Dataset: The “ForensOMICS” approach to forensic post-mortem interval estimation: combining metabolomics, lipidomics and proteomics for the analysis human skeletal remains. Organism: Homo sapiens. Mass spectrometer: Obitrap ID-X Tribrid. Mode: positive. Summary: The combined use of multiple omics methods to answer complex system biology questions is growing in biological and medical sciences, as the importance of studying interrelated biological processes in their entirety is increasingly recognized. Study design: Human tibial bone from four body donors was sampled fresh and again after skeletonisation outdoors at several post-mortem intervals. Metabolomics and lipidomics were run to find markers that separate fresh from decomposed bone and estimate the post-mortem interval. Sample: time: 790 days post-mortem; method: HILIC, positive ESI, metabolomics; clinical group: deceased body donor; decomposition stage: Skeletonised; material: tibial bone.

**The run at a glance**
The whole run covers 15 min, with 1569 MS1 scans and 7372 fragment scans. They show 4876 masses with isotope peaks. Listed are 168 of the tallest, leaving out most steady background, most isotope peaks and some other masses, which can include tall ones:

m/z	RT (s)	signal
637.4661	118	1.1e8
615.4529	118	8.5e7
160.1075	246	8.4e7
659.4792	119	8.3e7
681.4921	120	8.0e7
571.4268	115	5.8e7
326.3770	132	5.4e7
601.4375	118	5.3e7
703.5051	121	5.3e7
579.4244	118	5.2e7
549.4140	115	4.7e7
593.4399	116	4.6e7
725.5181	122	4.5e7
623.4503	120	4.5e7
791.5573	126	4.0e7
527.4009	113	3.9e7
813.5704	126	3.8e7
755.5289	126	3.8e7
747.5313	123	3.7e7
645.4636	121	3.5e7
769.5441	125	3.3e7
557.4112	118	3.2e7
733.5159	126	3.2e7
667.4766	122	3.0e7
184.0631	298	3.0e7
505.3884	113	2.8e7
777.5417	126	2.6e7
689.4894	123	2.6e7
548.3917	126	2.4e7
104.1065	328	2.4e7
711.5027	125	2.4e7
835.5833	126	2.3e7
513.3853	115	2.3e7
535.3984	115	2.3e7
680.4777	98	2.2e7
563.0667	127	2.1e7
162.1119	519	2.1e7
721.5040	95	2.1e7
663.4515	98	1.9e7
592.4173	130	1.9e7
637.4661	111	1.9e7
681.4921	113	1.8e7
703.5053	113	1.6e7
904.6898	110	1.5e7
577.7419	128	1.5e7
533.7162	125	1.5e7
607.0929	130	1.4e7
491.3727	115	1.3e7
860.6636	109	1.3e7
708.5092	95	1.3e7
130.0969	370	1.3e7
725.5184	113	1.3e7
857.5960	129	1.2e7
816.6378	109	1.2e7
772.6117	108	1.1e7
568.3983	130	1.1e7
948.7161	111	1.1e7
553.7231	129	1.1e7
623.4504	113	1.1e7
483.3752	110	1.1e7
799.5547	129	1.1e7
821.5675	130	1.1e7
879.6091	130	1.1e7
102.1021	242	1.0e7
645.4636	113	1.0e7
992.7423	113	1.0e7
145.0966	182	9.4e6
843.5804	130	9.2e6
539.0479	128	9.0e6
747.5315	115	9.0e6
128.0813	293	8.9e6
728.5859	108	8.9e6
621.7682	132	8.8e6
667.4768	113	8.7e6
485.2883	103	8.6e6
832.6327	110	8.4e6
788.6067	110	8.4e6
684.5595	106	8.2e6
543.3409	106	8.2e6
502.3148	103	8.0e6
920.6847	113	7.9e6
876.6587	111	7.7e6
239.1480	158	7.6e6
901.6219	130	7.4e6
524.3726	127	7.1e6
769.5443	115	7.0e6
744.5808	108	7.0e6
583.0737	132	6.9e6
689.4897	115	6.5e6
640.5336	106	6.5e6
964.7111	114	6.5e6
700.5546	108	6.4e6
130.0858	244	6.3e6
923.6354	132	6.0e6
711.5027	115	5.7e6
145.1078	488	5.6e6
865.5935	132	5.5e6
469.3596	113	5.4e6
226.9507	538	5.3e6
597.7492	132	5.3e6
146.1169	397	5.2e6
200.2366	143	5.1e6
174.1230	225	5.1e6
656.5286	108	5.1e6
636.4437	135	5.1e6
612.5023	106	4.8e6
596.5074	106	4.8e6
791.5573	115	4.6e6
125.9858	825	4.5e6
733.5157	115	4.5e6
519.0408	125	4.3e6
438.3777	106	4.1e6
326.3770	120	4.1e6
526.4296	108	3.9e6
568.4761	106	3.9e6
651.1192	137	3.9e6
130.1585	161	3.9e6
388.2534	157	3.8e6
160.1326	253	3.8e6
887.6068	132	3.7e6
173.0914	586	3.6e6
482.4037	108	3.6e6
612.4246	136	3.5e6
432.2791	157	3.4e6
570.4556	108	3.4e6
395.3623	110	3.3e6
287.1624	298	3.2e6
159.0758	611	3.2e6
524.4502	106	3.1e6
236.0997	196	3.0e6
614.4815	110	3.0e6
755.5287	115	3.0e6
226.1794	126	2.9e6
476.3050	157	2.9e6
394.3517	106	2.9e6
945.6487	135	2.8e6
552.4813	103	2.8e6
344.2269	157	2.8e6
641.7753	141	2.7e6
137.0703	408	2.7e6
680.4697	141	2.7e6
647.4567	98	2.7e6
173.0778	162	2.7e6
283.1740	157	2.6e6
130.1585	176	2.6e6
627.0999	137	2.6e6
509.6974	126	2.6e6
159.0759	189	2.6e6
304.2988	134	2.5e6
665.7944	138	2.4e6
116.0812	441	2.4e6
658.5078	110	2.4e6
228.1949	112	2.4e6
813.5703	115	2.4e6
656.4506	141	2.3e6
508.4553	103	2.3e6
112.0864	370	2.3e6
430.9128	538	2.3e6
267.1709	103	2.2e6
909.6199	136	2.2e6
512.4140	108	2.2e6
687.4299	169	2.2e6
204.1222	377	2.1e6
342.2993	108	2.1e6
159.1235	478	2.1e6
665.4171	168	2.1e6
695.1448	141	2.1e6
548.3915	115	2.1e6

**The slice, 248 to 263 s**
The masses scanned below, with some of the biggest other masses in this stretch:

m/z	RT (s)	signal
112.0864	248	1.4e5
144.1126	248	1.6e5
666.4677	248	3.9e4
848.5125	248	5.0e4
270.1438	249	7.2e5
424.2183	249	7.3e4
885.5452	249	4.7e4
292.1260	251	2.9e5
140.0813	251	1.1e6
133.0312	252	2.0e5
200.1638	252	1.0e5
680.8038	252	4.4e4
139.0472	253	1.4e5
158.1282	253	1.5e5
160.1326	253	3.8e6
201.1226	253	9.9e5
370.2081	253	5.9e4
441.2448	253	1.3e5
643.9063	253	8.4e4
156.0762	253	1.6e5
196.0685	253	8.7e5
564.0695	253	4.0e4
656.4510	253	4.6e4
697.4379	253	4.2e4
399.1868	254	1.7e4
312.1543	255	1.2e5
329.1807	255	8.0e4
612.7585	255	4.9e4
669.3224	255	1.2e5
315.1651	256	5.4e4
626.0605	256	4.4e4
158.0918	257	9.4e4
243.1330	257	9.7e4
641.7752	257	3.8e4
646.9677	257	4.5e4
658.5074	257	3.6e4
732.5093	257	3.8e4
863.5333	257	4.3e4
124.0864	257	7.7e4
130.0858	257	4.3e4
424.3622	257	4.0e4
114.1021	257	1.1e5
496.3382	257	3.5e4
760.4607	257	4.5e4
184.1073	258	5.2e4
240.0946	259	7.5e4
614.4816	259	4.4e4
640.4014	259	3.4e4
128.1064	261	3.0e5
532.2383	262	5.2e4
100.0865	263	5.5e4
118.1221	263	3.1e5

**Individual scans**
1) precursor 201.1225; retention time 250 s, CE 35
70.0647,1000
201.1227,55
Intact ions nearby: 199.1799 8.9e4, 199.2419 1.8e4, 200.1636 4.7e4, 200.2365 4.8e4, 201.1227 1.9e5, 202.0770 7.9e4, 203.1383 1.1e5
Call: C9H17N2O3+; most likely C9H16N2O3 as [M+H]+. No structure assigned.
Assigned peaks:
70.0647 C4H8N+
201.1227 precursor
Candidates for C9H16N2O3 [M+H]+, with the chance of each:
ethyl 2-(pyrrolidine-2-carbonylamino)acetate, CCOC(=O)CNC(=O)C1CCCN1 (in silico), p=10%
COC(=O)C(C)NC(=O)C1CCCN1 (in silico), p=3%
not listed, p=87%

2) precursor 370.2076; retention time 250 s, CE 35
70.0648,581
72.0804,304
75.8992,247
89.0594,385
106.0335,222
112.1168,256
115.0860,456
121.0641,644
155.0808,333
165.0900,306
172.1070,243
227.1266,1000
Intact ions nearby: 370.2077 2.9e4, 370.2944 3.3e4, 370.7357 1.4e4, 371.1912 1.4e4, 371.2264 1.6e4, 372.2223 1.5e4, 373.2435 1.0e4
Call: No annotation. The spectrum may be mixed.

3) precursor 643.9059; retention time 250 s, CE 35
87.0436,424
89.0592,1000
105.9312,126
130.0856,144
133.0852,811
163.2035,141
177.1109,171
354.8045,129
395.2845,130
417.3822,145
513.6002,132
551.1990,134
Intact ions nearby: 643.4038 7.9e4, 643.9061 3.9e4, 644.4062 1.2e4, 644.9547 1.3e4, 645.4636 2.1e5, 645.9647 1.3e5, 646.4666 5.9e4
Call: Not annotated. The spectrum may be mixed.

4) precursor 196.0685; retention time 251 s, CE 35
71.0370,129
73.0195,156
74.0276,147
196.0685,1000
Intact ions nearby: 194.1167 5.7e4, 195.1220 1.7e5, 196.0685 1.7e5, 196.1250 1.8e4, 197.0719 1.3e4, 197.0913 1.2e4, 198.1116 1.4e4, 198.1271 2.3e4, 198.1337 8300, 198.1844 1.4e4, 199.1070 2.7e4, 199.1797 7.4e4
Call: Ion formula probably C6H11N3NaO3+. Another ion of the same compound would help confirm this.

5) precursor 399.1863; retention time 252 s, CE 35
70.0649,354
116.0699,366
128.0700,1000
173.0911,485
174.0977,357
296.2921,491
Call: C17H27N4O7+; most likely C17H26N4O7 as [M+H]+. No structure assigned. Likely class: Polypeptides.
Assigned peaks:
70.0649 C4H8N+
116.0699 C5H10NO2+
128.0700 C6H10NO2+
173.0911 C7H13N2O3+

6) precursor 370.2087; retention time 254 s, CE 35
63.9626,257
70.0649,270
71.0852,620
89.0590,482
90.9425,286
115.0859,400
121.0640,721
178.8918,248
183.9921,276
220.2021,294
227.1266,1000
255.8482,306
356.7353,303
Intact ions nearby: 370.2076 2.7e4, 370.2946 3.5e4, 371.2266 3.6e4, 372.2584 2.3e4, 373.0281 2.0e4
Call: Unknown. The spectrum may be mixed.

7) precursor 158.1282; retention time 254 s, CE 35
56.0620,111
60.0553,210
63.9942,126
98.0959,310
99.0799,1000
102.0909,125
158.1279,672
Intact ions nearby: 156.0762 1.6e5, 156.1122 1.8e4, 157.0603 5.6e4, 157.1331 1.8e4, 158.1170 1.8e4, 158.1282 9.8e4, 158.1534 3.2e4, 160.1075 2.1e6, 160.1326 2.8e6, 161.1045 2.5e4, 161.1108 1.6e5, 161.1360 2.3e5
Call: C7H16N3O+; most likely C7H15N3O as [M+H]+. No structure assigned.
Assigned peaks:
63.9942 C4O+•
98.0959 C6H12N+ (loss of CH4N2O)
99.0799 C6H11O+ (loss of CH5N3)
102.0909 C5H12NO+ (loss of C2H4N2)
158.1279 precursor
Candidates for C7H15N3O [M+H]+, with the chance of each:
2-(5-oxohexyl)guanidine, CC(=O)CCCCN=C(N)N, p=45%
not listed, p=55%

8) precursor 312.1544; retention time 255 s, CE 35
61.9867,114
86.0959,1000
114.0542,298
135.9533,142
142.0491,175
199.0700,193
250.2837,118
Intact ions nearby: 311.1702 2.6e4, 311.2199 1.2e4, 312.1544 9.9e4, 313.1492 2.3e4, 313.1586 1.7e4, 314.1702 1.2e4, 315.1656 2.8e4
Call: Ion formula probably C14H22N3O5+.
Assigned peaks:
86.0959 C5H12N+
114.0542 C5H8NO2+
142.0491 C6H8NO3+
199.0700 C8H11N2O4+

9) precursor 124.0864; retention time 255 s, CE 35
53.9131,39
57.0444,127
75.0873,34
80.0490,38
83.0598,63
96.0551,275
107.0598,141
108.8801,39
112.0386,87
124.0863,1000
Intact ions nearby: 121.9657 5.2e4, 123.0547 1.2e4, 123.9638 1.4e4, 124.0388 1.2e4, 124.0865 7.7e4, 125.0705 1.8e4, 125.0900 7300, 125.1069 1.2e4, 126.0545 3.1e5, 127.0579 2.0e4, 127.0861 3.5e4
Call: Ion formula C6H10N3+; adduct and structure open.
Assigned peaks:
57.0444 C2H5N2+ (loss of C4H5N)
80.0490 C5H6N+ (loss of CH4N2)
83.0598 C4H7N2+ (loss of C2H3N)
96.0551 C4H6N3+ (loss of C2H4)
107.0598 C6H7N2+ (loss of NH3)
124.0863 precursor

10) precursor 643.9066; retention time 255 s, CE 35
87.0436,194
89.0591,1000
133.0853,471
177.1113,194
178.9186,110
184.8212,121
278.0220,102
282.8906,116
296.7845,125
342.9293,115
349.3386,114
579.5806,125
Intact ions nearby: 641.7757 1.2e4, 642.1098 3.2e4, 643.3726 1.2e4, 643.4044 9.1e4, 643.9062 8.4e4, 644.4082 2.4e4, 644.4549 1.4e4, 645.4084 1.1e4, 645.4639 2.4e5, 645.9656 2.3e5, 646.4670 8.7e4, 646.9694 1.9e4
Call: Unassigned. The spectrum may be mixed.

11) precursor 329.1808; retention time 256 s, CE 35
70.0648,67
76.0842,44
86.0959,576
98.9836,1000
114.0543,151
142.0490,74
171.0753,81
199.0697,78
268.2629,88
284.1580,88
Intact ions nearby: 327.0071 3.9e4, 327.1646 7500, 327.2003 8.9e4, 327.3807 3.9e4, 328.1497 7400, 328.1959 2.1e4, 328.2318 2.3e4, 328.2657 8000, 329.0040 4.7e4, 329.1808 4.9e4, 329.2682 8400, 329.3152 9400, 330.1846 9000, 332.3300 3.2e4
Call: Ion formula probably C14H25N4O5+. Another ion of the same compound would help confirm this. Some main peaks are unassigned, so the spectrum may be mixed. The spectrum may be mixed.

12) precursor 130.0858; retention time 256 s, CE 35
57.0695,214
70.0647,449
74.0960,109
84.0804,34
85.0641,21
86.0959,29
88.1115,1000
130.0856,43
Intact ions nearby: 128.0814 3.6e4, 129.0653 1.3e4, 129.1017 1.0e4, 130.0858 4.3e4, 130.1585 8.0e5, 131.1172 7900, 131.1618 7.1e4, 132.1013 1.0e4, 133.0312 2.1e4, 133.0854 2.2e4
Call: C6H12NO2+; most likely C6H11NO2 as [M+H]+. No structure assigned. The spectrum may be mixed.

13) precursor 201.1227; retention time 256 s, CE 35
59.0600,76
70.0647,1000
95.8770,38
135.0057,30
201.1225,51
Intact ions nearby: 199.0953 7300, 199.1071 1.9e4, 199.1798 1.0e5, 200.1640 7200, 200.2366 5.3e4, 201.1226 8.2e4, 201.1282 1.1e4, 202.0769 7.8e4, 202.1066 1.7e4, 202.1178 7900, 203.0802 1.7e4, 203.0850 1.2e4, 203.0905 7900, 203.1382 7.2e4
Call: C9H17N2O3+; most likely C9H16N2O3 as [M+H]+. No structure assigned.
Assigned peaks:
59.0600 C2H7N2+
70.0647 C4H8N+
201.1225 precursor
Candidates for C9H16N2O3 [M+H]+, with the chance of each:
ethyl 2-(pyrrolidine-2-carbonylamino)acetate, CCOC(=O)CNC(=O)C1CCCN1 (in silico), p=10%
COC(=O)C(C)NC(=O)C1CCCN1 (in silico), p=3%
not listed, p=87%

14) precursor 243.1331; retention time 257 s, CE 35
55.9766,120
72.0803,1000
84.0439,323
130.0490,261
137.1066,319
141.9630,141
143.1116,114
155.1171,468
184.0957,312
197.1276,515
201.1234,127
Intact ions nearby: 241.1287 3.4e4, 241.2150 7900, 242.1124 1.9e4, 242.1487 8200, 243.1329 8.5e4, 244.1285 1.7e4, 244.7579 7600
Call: C11H19N2O4+; most likely C11H18N2O4 as [M+H]+. No structure assigned.
Assigned peaks:
72.0803 C4H10N+
84.0439 C4H6NO+
130.0490 C5H8NO3+
137.1066 C8H13N2+
155.1171 C8H15N2O+ (loss of C3H4O3)
184.0957 C9H14NO3+ (loss of C2H5NO)
197.1276 C10H17N2O2+ (loss of CH2O2)
Candidates for C11H18N2O4 [M+H]+, with the chance of each:
CC(=O)NC(CCC(=O)N1CCCC1)C(=O)O (in silico), p=15%
not listed, p=85%

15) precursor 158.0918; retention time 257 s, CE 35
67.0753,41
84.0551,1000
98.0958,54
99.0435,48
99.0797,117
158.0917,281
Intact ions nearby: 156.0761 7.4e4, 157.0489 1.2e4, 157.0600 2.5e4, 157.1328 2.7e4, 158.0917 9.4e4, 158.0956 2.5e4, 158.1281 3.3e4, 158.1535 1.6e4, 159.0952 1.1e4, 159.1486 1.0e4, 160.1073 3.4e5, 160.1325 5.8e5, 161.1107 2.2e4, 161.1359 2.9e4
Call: C6H12N3O2+; most likely C6H11N3O2 as [M+H]+. No structure assigned.
Assigned peaks:
84.0551 C3H6N3+ (loss of C3H6O2)
99.0435 C5H7O2+ (loss of CH5N3)
158.0917 precursor

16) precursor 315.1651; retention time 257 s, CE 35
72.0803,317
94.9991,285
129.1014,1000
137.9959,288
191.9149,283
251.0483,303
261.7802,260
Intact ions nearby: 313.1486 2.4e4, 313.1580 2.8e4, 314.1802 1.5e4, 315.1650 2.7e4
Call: Ion formula probably C13H23N4O5+. Another ion of the same compound would help confirm this.
Assigned peaks:
72.0803 C4H10N+
94.9991 C4HNO2+•
129.1014 C6H13N2O+

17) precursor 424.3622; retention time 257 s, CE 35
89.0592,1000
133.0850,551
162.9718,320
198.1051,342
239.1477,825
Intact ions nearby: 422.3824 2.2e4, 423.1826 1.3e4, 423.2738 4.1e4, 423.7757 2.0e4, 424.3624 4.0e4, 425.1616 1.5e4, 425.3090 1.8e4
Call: [M+NH4]+ of C22H46O6; a weak lead is Laureth-5, CCCCCCCCCCCCOCCOCCOCCOCCOCCO or something close to it.
Assigned peaks:
239.1477 C10H23O6+

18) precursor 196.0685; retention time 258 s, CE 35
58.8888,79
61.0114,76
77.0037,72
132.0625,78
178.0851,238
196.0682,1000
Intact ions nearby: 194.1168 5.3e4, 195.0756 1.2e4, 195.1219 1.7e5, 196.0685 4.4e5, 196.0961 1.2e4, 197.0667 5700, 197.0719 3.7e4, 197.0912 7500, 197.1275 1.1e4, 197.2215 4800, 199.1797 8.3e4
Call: Ion formula C6H11N3NaO3+; adduct and structure open. Another ion of the same compound would help confirm this.

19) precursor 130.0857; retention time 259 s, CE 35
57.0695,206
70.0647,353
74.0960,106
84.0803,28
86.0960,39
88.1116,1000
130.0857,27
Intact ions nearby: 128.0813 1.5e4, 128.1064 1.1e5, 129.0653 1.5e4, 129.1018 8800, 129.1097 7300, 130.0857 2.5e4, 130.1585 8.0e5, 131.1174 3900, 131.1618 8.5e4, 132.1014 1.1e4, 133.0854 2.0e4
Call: C6H12NO2+; most likely C6H11NO2 as [M+H]+. No structure assigned. The spectrum may be mixed.

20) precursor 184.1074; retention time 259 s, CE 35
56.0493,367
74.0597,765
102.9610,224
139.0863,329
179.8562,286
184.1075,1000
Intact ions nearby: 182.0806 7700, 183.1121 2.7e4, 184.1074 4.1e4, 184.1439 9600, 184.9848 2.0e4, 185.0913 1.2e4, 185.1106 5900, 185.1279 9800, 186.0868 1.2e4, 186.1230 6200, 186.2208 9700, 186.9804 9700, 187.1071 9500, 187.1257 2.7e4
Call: C8H14N3O2+; most likely C8H13N3O2 as [M+H]+. No structure assigned.
Assigned peaks:
56.0493 C3H6N+
74.0597 C3H8NO+
139.0863 C7H11N2O+ (loss of CH3NO)
184.1075 precursor
Candidates for C8H13N3O2 [M+H]+, with the chance of each:
2-amino-2-(3-cyclopropyl-1,2,4-oxadiazol-5-yl)propan-1-ol, CC(N)(CO)c1nc(C2CC2)no1, p=11%
not listed, p=89%

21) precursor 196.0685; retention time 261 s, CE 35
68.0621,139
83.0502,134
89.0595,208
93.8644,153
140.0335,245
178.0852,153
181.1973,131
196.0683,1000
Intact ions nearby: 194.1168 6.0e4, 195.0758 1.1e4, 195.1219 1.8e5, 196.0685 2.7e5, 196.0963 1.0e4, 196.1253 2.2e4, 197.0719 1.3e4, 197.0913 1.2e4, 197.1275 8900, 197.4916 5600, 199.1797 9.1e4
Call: Ion formula probably C6H11N3NaO3+. Another ion of the same compound would help confirm this.
Assigned peaks:
89.0595 C4H9O2+
140.0335 C6H6NO3+
196.0683 precursor

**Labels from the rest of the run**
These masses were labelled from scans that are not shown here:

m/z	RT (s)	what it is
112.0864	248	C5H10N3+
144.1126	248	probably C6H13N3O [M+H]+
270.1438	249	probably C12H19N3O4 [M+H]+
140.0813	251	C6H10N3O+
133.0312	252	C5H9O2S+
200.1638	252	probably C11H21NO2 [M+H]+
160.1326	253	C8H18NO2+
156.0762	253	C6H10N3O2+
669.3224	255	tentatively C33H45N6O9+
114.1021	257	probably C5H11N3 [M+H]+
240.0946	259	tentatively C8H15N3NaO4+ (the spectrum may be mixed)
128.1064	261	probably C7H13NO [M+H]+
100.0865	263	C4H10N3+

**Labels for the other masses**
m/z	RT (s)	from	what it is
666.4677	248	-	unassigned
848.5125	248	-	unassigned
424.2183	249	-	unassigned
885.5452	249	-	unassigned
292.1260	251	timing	probably [M+Na]+ of the molecule that gives 270.1438 (C12H19N3O4)
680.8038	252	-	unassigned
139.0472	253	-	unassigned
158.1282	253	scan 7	probably C7H15N3O [M+H]+
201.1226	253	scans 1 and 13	probably C9H16N2O3 [M+H]+
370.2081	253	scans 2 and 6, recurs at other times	unassigned (perhaps background, or a peak's tail)
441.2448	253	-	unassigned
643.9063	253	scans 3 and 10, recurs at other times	unassigned (perhaps background, or a peak's tail)
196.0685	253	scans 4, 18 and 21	tentatively C6H11N3NaO3+
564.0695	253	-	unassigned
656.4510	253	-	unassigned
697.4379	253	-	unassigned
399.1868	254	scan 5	probably C17H26N4O7 [M+H]+
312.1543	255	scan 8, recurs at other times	tentatively C14H22N3O5+ (perhaps background, or a peak's tail)
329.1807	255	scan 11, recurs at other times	tentatively C14H25N4O5+ (the spectrum may be mixed) (perhaps background, or a peak's tail)
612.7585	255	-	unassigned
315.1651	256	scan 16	tentatively C13H23N4O5+
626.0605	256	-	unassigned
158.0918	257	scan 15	probably C6H11N3O2 [M+H]+
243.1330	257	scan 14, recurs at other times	probably C11H18N2O4 [M+H]+ (perhaps background, or a peak's tail)
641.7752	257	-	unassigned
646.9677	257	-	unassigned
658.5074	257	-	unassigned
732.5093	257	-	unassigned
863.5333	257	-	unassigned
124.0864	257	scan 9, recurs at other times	C6H10N3+ (perhaps background, or a peak's tail)
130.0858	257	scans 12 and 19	probably C6H11NO2 [M+H]+ (the spectrum may be mixed)
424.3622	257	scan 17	tentatively Laureth-5 or an isomer, C22H46O6 [M+NH4]+, usually a lab contaminant
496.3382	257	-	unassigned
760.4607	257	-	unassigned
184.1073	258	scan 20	probably C8H13N3O2 [M+H]+
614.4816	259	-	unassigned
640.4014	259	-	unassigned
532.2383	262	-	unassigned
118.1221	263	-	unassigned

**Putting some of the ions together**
- At 249 s, 2 masses probably come from one molecule, C12H19N3O4: 270.1438 [M+H]+ and 292.1260 [M+Na]+.